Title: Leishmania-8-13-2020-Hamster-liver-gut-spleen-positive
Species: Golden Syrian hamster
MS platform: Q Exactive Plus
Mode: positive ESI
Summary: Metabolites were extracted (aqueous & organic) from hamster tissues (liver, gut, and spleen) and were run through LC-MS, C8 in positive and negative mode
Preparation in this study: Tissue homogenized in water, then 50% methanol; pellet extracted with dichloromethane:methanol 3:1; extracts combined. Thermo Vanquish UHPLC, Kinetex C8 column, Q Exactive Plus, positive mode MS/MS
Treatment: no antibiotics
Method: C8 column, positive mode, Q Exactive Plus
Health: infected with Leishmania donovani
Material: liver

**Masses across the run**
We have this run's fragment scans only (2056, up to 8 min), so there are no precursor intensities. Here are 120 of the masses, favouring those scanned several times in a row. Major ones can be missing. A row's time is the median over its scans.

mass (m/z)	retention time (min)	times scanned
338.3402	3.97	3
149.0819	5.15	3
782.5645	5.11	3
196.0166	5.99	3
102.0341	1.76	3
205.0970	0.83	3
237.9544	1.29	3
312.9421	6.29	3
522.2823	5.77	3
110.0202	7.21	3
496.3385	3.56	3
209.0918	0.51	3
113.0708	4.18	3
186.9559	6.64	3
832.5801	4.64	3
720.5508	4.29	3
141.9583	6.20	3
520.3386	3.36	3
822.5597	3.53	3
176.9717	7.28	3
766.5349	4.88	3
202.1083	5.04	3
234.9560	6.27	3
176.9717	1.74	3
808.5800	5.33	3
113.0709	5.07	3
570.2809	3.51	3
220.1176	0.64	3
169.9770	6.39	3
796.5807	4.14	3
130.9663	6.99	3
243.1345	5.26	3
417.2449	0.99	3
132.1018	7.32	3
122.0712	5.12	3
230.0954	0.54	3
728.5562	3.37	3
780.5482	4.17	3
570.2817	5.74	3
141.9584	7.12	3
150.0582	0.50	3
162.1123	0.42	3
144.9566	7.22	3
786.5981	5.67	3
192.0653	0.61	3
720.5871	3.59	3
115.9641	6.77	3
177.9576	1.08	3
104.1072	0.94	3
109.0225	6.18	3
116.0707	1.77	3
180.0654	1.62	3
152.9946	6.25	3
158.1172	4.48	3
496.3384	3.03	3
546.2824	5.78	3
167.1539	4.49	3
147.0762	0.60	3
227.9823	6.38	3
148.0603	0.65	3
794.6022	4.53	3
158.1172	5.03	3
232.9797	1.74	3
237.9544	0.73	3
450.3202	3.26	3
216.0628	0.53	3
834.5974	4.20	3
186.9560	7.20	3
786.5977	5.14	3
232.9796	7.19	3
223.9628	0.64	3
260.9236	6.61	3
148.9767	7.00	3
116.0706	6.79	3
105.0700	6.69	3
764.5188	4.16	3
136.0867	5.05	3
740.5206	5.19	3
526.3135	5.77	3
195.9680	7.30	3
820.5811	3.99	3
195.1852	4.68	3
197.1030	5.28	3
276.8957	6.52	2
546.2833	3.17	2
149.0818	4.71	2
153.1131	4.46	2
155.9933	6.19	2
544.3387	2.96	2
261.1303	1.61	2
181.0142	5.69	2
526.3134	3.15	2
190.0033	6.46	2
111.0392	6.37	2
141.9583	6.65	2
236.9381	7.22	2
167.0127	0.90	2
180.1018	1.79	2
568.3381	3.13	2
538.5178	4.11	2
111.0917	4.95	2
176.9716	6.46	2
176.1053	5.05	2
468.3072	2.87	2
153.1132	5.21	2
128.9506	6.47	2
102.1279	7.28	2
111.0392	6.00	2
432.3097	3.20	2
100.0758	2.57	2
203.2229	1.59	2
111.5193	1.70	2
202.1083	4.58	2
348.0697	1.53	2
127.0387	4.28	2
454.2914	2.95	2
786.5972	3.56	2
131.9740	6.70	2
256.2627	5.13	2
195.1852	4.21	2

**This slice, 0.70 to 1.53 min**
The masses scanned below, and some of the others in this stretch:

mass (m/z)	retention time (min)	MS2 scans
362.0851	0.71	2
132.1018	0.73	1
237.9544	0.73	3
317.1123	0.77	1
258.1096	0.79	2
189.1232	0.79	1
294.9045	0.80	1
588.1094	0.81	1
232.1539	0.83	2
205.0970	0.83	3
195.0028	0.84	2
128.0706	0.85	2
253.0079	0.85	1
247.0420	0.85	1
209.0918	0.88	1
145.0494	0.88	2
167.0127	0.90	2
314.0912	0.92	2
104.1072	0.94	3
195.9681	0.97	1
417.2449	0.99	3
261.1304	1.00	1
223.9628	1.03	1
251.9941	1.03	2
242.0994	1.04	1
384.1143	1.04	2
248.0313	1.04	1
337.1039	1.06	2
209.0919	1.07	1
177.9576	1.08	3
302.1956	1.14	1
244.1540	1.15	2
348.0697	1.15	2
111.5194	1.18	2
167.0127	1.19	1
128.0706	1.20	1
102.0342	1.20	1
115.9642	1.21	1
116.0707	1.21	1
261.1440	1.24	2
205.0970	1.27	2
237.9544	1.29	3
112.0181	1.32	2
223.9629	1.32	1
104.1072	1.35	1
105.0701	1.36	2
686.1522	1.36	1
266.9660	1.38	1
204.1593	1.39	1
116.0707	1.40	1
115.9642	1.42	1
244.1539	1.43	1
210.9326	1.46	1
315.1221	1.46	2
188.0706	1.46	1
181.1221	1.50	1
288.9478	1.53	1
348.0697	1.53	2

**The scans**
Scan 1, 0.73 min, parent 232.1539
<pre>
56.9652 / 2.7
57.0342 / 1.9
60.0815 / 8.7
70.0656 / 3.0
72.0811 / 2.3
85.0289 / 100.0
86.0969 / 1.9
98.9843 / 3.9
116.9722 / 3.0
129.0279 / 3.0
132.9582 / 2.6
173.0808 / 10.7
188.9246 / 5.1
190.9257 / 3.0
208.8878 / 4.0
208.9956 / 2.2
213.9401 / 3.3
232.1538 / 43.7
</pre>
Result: Fragments are those of a acylcarnitine. Mass fits CAR 4:0, C11H21NO4, as [M+H]+.
Peak assignments: 60.0815: C3H10N+ (C8H12O4 lost); 85.0289: C4H5O2+ (C7H17NO2 lost); 173.0808: C8H13O4+ (C3H9N lost); 232.1538: precursor

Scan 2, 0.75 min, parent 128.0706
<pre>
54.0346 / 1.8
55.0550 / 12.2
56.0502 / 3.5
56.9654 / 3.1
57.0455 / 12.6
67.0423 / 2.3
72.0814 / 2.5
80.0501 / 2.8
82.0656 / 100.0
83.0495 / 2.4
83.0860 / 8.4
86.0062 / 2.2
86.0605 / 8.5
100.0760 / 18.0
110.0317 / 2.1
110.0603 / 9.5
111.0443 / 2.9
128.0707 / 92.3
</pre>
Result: Composition C6H10NO2+; not identified further.
Peak assignments: 55.0550: C4H7+ (C2H3NO2 lost); 82.0656: C5H8N+ (CH2O2 lost); 86.0605: C4H8NO+ (C2H2O lost); 100.0760: C5H10NO+ (CO lost); 110.0603: C6H8NO+ (H2O lost); 128.0707: precursor

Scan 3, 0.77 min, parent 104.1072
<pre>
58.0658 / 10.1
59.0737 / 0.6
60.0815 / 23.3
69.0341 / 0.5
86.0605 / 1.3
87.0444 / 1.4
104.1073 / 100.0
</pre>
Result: [M]+ of C5H14NO: Choline, C[N+](C)(C)CCO. Class: Organonitrogen compounds.
Peak assignments: 58.0658: C3H8N+ dimethyliminium; 60.0815: C3H10N+ protonated trimethylamine; 104.1073: precursor
Structure candidates for C5H14NO [M]+, most likely first: Choline, C[N+](C)(C)CCO (0.93); something else (0.07)

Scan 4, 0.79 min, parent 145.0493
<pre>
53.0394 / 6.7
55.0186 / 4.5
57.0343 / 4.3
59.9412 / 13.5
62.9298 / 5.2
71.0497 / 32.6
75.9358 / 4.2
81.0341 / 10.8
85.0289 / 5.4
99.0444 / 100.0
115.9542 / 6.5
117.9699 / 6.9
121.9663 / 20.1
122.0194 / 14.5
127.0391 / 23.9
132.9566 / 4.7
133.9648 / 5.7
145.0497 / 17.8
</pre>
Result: Composition C6H9O4+; not identified further.
Peak assignments: 53.0394: C4H5+ (C2H4O4 lost); 55.0186: C3H3O+ (C3H6O3 lost); 57.0343: C3H5O+ (C3H4O3 lost); 71.0497: C4H7O+ (C2H2O3 lost); 81.0341: C5H5O+ (CH2O2 + H2O lost); 85.0289: C4H5O2+ (C2H4O2 lost); 99.0444: C5H7O2+ (CH2O2 lost); 127.0391: C6H7O3+ (H2O lost); 145.0497: precursor

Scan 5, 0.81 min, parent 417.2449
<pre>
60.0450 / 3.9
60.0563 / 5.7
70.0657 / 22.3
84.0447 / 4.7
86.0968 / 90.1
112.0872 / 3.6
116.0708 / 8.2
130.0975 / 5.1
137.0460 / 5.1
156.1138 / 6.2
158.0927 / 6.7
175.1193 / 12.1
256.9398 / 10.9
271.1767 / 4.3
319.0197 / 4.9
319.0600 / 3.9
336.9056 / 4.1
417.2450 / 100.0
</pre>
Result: C17H33N6O6+; most likely C17H32N6O6 as [M+H]+. No structure assigned.
Peak assignments: 60.0450: C2H6NO+; 70.0657: C4H8N+; 84.0447: C4H6NO+; 86.0968: C5H12N+; 116.0708: C5H10NO2+; 130.0975: C5H12N3O+; 137.0460: C5H5N4O+; 156.1138: C7H14N3O+; 158.0927: C6H12N3O2+; 175.1193: C6H15N4O2+; 271.1767: C12H23N4O3+ (C5H10N2O3 lost); 417.2450: precursor

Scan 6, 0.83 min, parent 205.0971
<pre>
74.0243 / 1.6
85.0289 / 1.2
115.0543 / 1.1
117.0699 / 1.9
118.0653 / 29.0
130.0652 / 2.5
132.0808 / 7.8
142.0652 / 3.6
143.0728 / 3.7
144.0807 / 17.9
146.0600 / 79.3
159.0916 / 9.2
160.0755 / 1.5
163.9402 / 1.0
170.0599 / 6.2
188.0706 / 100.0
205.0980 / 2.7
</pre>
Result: Tryptophan, C11H12N2O2, [M+H]+, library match (level 2). SMILES NC(Cc1c[nH]c2ccccc12)C(=O)O The spectrum does not separate it from O=C(O)CNCc1c[nH]c2ccccc12.
Peak assignments: 74.0243: C2H4NO2+ (C9H9N lost); 115.0543: C9H7+ (C2H6N2O2 lost); 117.0699: C9H9+ (C2H4N2O2 lost); 118.0653: C8H8N+ (C3H5NO2 lost); 130.0652: C9H8N+ (C2H5NO2 lost); 132.0808: C9H10N+ (C2H3NO2 lost); 142.0652: C10H8N+ (CH5NO2 lost); 144.0807: C10H10N+ (CH3NO2 lost); 146.0600: C9H8NO+ (C2H5NO lost); 159.0916: C10H11N2+ (CH2O2 lost); 160.0755: C10H10NO+ (CH3NO lost); 170.0599: C11H8NO+ (H2O + NH3 lost); 188.0706: C11H10NO2+ (NH3 lost); 205.0980: precursor

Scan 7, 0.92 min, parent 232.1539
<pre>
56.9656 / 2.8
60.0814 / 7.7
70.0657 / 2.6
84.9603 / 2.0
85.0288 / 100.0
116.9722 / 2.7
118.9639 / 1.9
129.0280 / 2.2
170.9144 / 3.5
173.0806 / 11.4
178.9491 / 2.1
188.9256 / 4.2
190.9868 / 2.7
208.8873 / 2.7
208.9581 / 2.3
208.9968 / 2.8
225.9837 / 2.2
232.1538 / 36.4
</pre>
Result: Lipid: CAR 4:0 (C11H21NO4, [M+H]+).
Peak assignments: 60.0814: C3H10N+ (C8H12O4 lost); 85.0288: C4H5O2+ (C7H17NO2 lost); 173.0806: C8H13O4+ (C3H9N lost); 232.1538: precursor

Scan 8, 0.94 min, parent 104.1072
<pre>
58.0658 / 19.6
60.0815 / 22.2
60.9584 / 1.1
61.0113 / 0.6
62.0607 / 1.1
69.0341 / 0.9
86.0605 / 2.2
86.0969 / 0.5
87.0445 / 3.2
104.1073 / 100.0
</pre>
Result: Composition C5H14NO+; not identified further. Possibly formed in the source.
Peak assignments: 58.0658: C3H8N+ (C2H6O lost); 60.0815: C3H10N+ (C2H4O lost); 62.0607: C2H8NO+ (C3H6 lost); 104.1073: precursor

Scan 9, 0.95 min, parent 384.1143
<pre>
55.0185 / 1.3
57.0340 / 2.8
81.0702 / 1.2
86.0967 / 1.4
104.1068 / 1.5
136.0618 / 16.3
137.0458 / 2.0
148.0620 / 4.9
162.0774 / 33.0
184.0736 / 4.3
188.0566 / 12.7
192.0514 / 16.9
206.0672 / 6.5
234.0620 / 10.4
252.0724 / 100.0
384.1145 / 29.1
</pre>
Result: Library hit: S-N6-succinyladenosine; C14H17N5O8; [M+H]+; O=C(O)CC(Nc1ncnc2c1ncn2C1OC(CO)C(O)C1O)C(=O)O.
Peak assignments: 136.0618: C5H6N5+ protonated adenine; 148.0620: C6H6N5+; 384.1145: precursor

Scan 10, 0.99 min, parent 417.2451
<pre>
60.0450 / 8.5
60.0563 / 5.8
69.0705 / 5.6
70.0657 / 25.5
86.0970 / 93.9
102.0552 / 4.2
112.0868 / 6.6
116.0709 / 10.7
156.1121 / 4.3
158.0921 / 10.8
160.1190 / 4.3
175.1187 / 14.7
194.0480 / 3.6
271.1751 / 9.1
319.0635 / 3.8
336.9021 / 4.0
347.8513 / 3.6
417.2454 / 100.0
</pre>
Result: C17H33N6O6+; most likely C17H32N6O6 as [M+H]+. No structure assigned. Class: Polypeptides.
Peak assignments: 60.0450: C2H6NO+; 69.0705: C5H9+; 70.0657: C4H8N+; 86.0970: C5H12N+; 102.0552: C4H8NO2+; 112.0868: C5H10N3+; 116.0709: C5H10NO2+; 158.0921: C6H12N3O2+; 160.1190: C5H14N5O+; 175.1187: C6H15N4O2+; 417.2454: precursor

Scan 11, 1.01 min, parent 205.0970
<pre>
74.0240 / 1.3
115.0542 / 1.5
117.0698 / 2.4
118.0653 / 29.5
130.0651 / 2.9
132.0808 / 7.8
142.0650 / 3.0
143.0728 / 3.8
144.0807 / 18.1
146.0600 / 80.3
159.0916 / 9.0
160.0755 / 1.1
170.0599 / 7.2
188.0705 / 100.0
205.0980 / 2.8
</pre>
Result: Neutral formula C11H12N2O2 ([M+H]+); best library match Tryptophan, SMILES NC(Cc1c[nH]c2ccccc12)C(=O)O. Could also be O=C(O)CNCc1c[nH]c2ccccc12.
Peak assignments: 74.0240: C2H4NO2+ (C9H9N lost); 115.0542: C9H7+ (C2H6N2O2 lost); 117.0698: C9H9+ (C2H4N2O2 lost); 118.0653: C8H8N+ (C3H5NO2 lost); 130.0651: C9H8N+ (C2H5NO2 lost); 132.0808: C9H10N+ (C2H3NO2 lost); 142.0650: C10H8N+ (CH5NO2 lost); 144.0807: C10H10N+ (CH3NO2 lost); 146.0600: C9H8NO+ (C2H5NO lost); 159.0916: C10H11N2+ (CH2O2 lost); 160.0755: C10H10NO+ (CH3NO lost); 170.0599: C11H8NO+ (H2O + NH3 lost); 188.0705: C11H10NO2+ (NH3 lost); 205.0980: precursor

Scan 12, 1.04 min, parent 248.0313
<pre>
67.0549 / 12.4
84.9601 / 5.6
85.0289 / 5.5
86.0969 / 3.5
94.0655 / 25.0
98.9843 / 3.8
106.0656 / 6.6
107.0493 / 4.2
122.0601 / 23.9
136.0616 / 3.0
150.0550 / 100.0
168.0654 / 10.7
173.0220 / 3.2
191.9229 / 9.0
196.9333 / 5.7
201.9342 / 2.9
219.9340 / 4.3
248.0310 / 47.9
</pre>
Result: [M+H]+ of Pyridoxal 5'-phosphate (C8H10NO6P); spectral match. Cc1ncc(COP(=O)(O)O)c(C=O)c1O.
Peak assignments: 67.0549: C5H7+ (C3H4NO6P lost); 94.0655: C6H8N+ (C2H3O6P lost); 106.0656: C7H8N+ (CH3O6P lost); 122.0601: C7H8NO+ (CH3O5P lost); 150.0550: C8H8NO2+ (piece *Cc1cnc(C)c(O)c1C=O); 168.0654: C8H10NO3+ (piece *OCc1cnc(C)c(O)c1C=O); 248.0310: precursor

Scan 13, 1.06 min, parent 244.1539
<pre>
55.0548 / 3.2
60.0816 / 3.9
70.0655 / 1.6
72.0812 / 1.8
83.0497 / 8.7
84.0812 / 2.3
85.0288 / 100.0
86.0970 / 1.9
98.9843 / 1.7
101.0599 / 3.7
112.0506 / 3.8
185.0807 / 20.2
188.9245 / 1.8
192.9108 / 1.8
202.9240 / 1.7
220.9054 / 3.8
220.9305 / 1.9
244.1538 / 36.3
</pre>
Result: [M]+ of CAR 5:1, C12H22NO4; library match, given at the level the spectrum supports.
Peak assignments: 55.0548: C4H7+ (C8H15NO4 lost); 60.0816: C3H10N+ (C9H12O4 lost); 83.0497: C5H7O+ (C7H15NO3 lost); 84.0812: C5H10N+ (C7H12O4 lost); 85.0288: C4H5O2+ (C8H17NO2 lost); 101.0599: C5H9O2+ (C7H13NO2 lost); 185.0807: C9H13O4+ (C3H9N lost); 244.1538: precursor

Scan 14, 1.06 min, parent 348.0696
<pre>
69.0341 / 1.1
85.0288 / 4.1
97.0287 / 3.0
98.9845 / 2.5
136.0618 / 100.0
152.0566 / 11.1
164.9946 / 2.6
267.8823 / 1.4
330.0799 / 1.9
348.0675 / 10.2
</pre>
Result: 3'-AMP, C10H14N5O7P, [M+H]+, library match (level 2). SMILES Nc1ncnc2c1ncn2C1OC(CO)C(OP(=O)(O)O)C1O Ambiguous: adenosine 5'-monophosphate (Nc1ncnc2c1ncn2C1OC(COP(=O)(O)O)C(O)C1O) fits too.
Peak assignments: 85.0288: C4H5O2+; 97.0287: C5H5O2+; 98.9845: H4O4P+; 136.0618: C5H6N5+; 164.9946: C4H6O5P+ (C6H9N5O2 lost); 348.0675: precursor

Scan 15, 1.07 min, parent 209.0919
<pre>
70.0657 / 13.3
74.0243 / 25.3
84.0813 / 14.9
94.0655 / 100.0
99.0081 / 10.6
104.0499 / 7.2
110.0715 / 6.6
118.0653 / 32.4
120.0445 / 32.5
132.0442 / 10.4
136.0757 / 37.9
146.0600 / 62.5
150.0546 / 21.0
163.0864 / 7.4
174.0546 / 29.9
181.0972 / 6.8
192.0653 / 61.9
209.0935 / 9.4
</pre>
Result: [M+H]+ of C10H12N2O3. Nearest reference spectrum Kynurenine, Nc1ccccc1C(=O)CC(N)C(=O)O; the fit is partial, so an isomer is as likely.
Peak assignments: 74.0243: C2H4NO2+ (C8H9NO lost); 94.0655: C6H8N+ (C4H5NO3 lost); 99.0081: C4H3O3+ (C6H10N2 lost); 104.0499: C7H6N+ (C3H7NO3 lost); 118.0653: C8H8N+ (C2H5NO3 lost); 120.0445: C7H6NO+ (C3H7NO2 lost); 132.0442: C8H6NO+ (C2H7NO2 lost); 136.0757: C8H10NO+ (C2H3NO2 lost); 146.0600: C9H8NO+ (CH5NO2 lost); 150.0546: C8H8NO2+ (C2H5NO lost); 163.0864: C9H11N2O+ (CH2O2 lost); 174.0546: C10H8NO2+ (H2O + NH3 lost); 192.0653: C10H10NO3+ (NH3 lost); 209.0935: precursor

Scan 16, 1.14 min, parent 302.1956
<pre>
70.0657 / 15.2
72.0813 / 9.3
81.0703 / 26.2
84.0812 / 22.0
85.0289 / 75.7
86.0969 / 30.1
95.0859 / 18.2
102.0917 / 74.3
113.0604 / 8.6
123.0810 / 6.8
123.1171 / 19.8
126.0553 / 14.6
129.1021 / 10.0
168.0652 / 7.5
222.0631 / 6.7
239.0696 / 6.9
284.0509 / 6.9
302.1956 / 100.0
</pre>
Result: [M+H]+ of CAR 8:1;O, C15H27NO5 (rule-based lipid annotation).
Peak assignments: 70.0657: C4H8N+; 72.0813: C4H10N+; 81.0703: C6H9+; 84.0812: C5H10N+; 85.0289: C4H5O2+; 86.0969: C5H12N+; 95.0859: C7H11+; 102.0917: C5H12NO+; 113.0604: C6H9O2+ (C9H19NO3 lost); 123.0810: C8H11O+ (C7H17NO4 lost); 123.1171: C9H15+ (C6H13NO5 lost); 126.0553: C6H8NO2+ (C9H20O3 lost); 302.1956: precursor

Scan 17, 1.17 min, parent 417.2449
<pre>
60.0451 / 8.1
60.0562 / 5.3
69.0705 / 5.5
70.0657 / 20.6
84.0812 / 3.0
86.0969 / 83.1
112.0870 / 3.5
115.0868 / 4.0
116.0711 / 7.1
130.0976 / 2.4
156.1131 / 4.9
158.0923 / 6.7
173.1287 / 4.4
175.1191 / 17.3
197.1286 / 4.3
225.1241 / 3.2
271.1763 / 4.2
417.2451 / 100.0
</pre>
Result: C17H33N6O6+; most likely C17H32N6O6 as [M+H]+. No structure assigned. Class: Polypeptides.
Peak assignments: 60.0451: C2H6NO+; 69.0705: C5H9+; 70.0657: C4H8N+; 86.0969: C5H12N+; 112.0870: C5H10N3+; 115.0868: C5H11N2O+; 116.0711: C5H10NO2+; 156.1131: C7H14N3O+; 158.0923: C6H12N3O2+; 173.1287: C8H17N2O2+; 175.1191: C6H15N4O2+; 197.1286: C10H17N2O2+; 271.1763: C12H23N4O3+ (C5H10N2O3 lost); 417.2451: precursor

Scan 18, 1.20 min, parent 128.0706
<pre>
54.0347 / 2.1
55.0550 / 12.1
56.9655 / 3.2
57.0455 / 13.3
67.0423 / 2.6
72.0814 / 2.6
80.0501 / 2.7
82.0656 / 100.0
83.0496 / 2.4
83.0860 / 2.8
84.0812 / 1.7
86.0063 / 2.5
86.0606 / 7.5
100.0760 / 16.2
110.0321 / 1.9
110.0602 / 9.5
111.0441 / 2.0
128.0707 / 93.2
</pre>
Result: Composition C6H10NO2+; not identified further.
Peak assignments: 55.0550: C4H7+ (C2H3NO2 lost); 82.0656: C5H8N+ (CH2O2 lost); 86.0606: C4H8NO+ (C2H2O lost); 100.0760: C5H10NO+ (CO lost); 110.0602: C6H8NO+ (H2O lost); 128.0707: precursor

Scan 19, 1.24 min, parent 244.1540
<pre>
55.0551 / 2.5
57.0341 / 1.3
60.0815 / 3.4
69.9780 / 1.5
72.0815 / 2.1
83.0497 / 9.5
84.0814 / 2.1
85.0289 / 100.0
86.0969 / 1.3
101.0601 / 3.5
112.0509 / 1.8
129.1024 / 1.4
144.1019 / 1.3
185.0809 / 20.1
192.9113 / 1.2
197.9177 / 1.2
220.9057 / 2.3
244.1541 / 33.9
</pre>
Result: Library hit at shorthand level: CAR 5:1 | C12H22NO4 | [M]+.
Peak assignments: 55.0551: C4H7+ (C8H15NO4 lost); 57.0341: C3H5O+ (C9H17NO3 lost); 60.0815: C3H10N+ (C9H12O4 lost); 83.0497: C5H7O+ (C7H15NO3 lost); 84.0814: C5H10N+ (C7H12O4 lost); 85.0289: C4H5O2+ (C8H17NO2 lost); 101.0601: C5H9O2+ (C7H13NO2 lost); 144.1019: C7H14NO2+ (C5H8O2 lost); 185.0809: C9H13O4+ (C3H9N lost); 244.1541: precursor

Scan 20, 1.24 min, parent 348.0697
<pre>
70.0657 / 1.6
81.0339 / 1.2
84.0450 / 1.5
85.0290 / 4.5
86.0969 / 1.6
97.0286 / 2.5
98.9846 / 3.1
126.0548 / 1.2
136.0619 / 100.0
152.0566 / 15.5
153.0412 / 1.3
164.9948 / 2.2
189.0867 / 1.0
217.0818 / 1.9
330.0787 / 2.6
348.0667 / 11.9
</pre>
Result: Level 2: 3'-AMP | C10H14N5O7P | [M+H]+ | Nc1ncnc2c1ncn2C1OC(CO)C(OP(=O)(O)O)C1O Alternative with the same formula: adenosine 5'-monophosphate (Nc1ncnc2c1ncn2C1OC(COP(=O)(O)O)C(O)C1O).
Peak assignments: 85.0290: C4H5O2+; 97.0286: C5H5O2+; 98.9846: H4O4P+; 136.0619: C5H6N5+; 164.9948: C4H6O5P+ (C6H9N5O2 lost)

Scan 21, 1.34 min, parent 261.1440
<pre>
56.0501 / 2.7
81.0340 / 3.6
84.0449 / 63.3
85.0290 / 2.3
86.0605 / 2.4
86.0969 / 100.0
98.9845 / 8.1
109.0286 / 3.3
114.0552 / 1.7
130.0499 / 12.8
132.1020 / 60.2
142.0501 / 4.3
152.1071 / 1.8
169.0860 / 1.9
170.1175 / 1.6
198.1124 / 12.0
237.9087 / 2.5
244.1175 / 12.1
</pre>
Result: gamma-Glutamylleucine, C11H20N2O5, [M+H]+, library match (level 2). SMILES O=C(O)C(CC(C)C)N=C(O)CCC(N)C(=O)O No standard was run, so an isomer is possible.
Peak assignments: 56.0501: C3H6N+; 84.0449: C4H6NO+ (C7H15NO4 lost); 86.0605: C4H8NO+ (C7H13NO4 lost); 86.0969: C5H12N+ (C6H9NO5 lost); 130.0499: C5H8NO3+ (C6H13NO2 lost); 132.1020: C6H14NO2+ (C5H7NO3 lost); 142.0501: C6H8NO3+ (C5H13NO2 lost); 152.1071: C9H14NO+ (C2H7NO4 lost); 169.0860: C9H13O3+ (C2H8N2O2 lost); 170.1175: C9H16NO2+ (C2H5NO3 lost); 198.1124: C10H16NO3+ (CH5NO2 lost); 244.1175: C11H18NO5+ (NH3 lost)

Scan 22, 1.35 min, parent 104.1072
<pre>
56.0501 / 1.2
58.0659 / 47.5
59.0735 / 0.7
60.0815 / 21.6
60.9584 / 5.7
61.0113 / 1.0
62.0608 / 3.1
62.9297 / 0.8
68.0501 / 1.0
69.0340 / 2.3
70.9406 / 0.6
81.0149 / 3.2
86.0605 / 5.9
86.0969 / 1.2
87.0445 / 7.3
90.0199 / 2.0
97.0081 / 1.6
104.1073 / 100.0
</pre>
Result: Composition C5H14NO+; not identified further.
Peak assignments: 58.0659: C3H8N+ (C2H6O lost); 60.0815: C3H10N+ (C2H4O lost); 62.0608: C2H8NO+ (C3H6 lost); 104.1073: precursor

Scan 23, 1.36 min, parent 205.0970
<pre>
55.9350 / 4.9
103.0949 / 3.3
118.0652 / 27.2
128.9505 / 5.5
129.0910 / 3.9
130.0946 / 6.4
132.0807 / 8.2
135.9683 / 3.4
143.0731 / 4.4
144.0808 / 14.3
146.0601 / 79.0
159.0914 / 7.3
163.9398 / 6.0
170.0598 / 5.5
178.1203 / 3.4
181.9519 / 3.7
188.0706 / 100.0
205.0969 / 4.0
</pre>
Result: Tryptophan, C11H12N2O2, [M+H]+, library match (level 2). SMILES NC(Cc1c[nH]c2ccccc12)C(=O)O The spectrum does not separate it from O=C(O)CNCc1c[nH]c2ccccc12.
Peak assignments: 118.0652: C8H8N+ (C3H5NO2 lost); 132.0807: C9H10N+ (C2H3NO2 lost); 144.0808: C10H10N+ (CH3NO2 lost); 146.0601: C9H8NO+ (C2H5NO lost); 159.0914: C10H11N2+ (CH2O2 lost); 170.0598: C11H8NO+ (H2O + NH3 lost); 188.0706: C11H10NO2+ (NH3 lost); 205.0969: precursor

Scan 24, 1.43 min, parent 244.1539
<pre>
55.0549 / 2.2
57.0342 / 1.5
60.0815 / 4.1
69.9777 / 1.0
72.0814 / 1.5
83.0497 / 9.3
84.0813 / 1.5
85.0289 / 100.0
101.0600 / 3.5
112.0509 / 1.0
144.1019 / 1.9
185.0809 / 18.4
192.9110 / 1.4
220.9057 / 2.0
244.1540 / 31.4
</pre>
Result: [M]+ of CAR 5:1, C12H22NO4; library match, given at the level the spectrum supports.
Peak assignments: 55.0549: C4H7+ (C8H15NO4 lost); 57.0342: C3H5O+ (C9H17NO3 lost); 60.0815: C3H10N+ (C9H12O4 lost); 83.0497: C5H7O+ (C7H15NO3 lost); 84.0813: C5H10N+ (C7H12O4 lost); 85.0289: C4H5O2+ (C8H17NO2 lost); 101.0600: C5H9O2+ (C7H13NO2 lost); 144.1019: C7H14NO2+ (C5H8O2 lost); 185.0809: C9H13O4+ (C3H9N lost); 244.1540: precursor

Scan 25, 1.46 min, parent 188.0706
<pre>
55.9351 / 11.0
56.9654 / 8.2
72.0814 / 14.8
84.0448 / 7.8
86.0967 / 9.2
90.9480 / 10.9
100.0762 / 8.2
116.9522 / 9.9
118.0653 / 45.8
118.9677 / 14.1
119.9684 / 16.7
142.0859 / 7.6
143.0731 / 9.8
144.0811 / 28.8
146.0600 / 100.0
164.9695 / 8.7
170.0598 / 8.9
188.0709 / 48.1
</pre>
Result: Composition C11H10NO2+; not identified further.
Peak assignments: 84.0448: C4H6NO+ (C7H4O lost); 118.0653: C8H8N+ (C3H2O2 lost); 144.0811: C10H10N+ (CO2 lost); 146.0600: C9H8NO+ (C2H2O lost); 170.0598: C11H8NO+ (H2O lost); 188.0709: precursor

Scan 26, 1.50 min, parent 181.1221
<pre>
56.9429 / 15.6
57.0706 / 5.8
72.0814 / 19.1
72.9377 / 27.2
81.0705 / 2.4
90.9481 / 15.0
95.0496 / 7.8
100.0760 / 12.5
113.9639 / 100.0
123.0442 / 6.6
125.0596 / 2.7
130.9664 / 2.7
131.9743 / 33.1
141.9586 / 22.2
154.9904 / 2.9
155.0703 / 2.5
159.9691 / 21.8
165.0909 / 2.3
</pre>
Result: Ion formula probably C11H17O2+. The call may need more than this one scan. Much of the strong signal is not assigned to this ion.

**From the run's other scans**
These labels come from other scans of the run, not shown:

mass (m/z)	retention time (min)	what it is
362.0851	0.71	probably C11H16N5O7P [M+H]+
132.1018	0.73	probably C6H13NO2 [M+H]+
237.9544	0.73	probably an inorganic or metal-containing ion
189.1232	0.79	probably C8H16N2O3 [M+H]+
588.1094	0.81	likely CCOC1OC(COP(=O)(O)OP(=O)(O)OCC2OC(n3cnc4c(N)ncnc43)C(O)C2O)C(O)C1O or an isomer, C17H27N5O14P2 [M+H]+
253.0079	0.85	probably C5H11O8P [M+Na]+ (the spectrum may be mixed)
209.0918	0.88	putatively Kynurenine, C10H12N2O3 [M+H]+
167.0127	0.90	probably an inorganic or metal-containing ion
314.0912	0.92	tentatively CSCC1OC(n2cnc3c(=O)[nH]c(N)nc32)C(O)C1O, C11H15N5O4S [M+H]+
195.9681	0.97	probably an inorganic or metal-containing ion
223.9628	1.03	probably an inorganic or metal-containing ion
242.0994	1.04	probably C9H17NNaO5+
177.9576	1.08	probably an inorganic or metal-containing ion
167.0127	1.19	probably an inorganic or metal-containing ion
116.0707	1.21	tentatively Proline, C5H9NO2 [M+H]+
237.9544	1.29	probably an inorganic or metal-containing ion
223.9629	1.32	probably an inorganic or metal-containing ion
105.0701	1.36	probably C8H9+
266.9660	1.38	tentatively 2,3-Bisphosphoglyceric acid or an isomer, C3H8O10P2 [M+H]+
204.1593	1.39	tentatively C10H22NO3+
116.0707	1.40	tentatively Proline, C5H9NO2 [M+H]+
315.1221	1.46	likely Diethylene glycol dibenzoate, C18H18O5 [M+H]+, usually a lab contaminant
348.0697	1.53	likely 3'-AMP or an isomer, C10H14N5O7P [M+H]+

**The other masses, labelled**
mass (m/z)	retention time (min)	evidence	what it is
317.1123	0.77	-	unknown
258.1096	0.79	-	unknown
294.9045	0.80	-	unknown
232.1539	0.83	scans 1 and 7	CAR 4:0, C11H21NO4 [M+H]+
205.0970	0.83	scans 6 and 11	putatively Tryptophan or an isomer, C11H12N2O2 [M+H]+
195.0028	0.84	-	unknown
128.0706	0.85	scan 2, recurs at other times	C6H10NO2+ (perhaps background, or a peak's tail)
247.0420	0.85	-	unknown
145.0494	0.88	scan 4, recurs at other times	C6H9O4+ (perhaps background, or a peak's tail)
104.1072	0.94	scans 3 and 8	Choline, C5H14NO [M]+
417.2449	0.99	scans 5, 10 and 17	probably C17H32N6O6 [M+H]+
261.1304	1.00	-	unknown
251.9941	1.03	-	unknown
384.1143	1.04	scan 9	putatively S-N6-succinyladenosine, C14H17N5O8 [M+H]+
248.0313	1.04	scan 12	putatively Pyridoxal 5'-phosphate, C8H10NO6P [M+H]+
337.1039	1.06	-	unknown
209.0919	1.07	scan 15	tentatively Kynurenine or an isomer, C10H12N2O3 [M+H]+
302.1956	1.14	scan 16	CAR 8:1;O, C15H27NO5 [M+H]+
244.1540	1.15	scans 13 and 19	putatively CAR 5:1, C12H22NO4 [M]+
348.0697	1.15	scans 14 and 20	putatively 3'-AMP or an isomer, C10H14N5O7P [M+H]+
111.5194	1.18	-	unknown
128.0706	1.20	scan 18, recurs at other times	C6H10NO2+ (perhaps background, or a peak's tail)
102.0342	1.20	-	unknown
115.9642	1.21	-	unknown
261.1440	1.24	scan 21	putatively gamma-Glutamylleucine or an isomer, C11H20N2O5 [M+H]+
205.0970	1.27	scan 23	putatively Tryptophan or an isomer, C11H12N2O2 [M+H]+
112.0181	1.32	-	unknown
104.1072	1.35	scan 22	C5H14NO+
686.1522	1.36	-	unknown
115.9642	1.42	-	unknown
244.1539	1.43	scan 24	putatively CAR 5:1, C12H22NO4 [M]+
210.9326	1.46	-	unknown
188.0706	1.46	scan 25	C11H10NO2+
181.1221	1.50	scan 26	tentatively C11H17O2+ (the spectrum may be mixed)
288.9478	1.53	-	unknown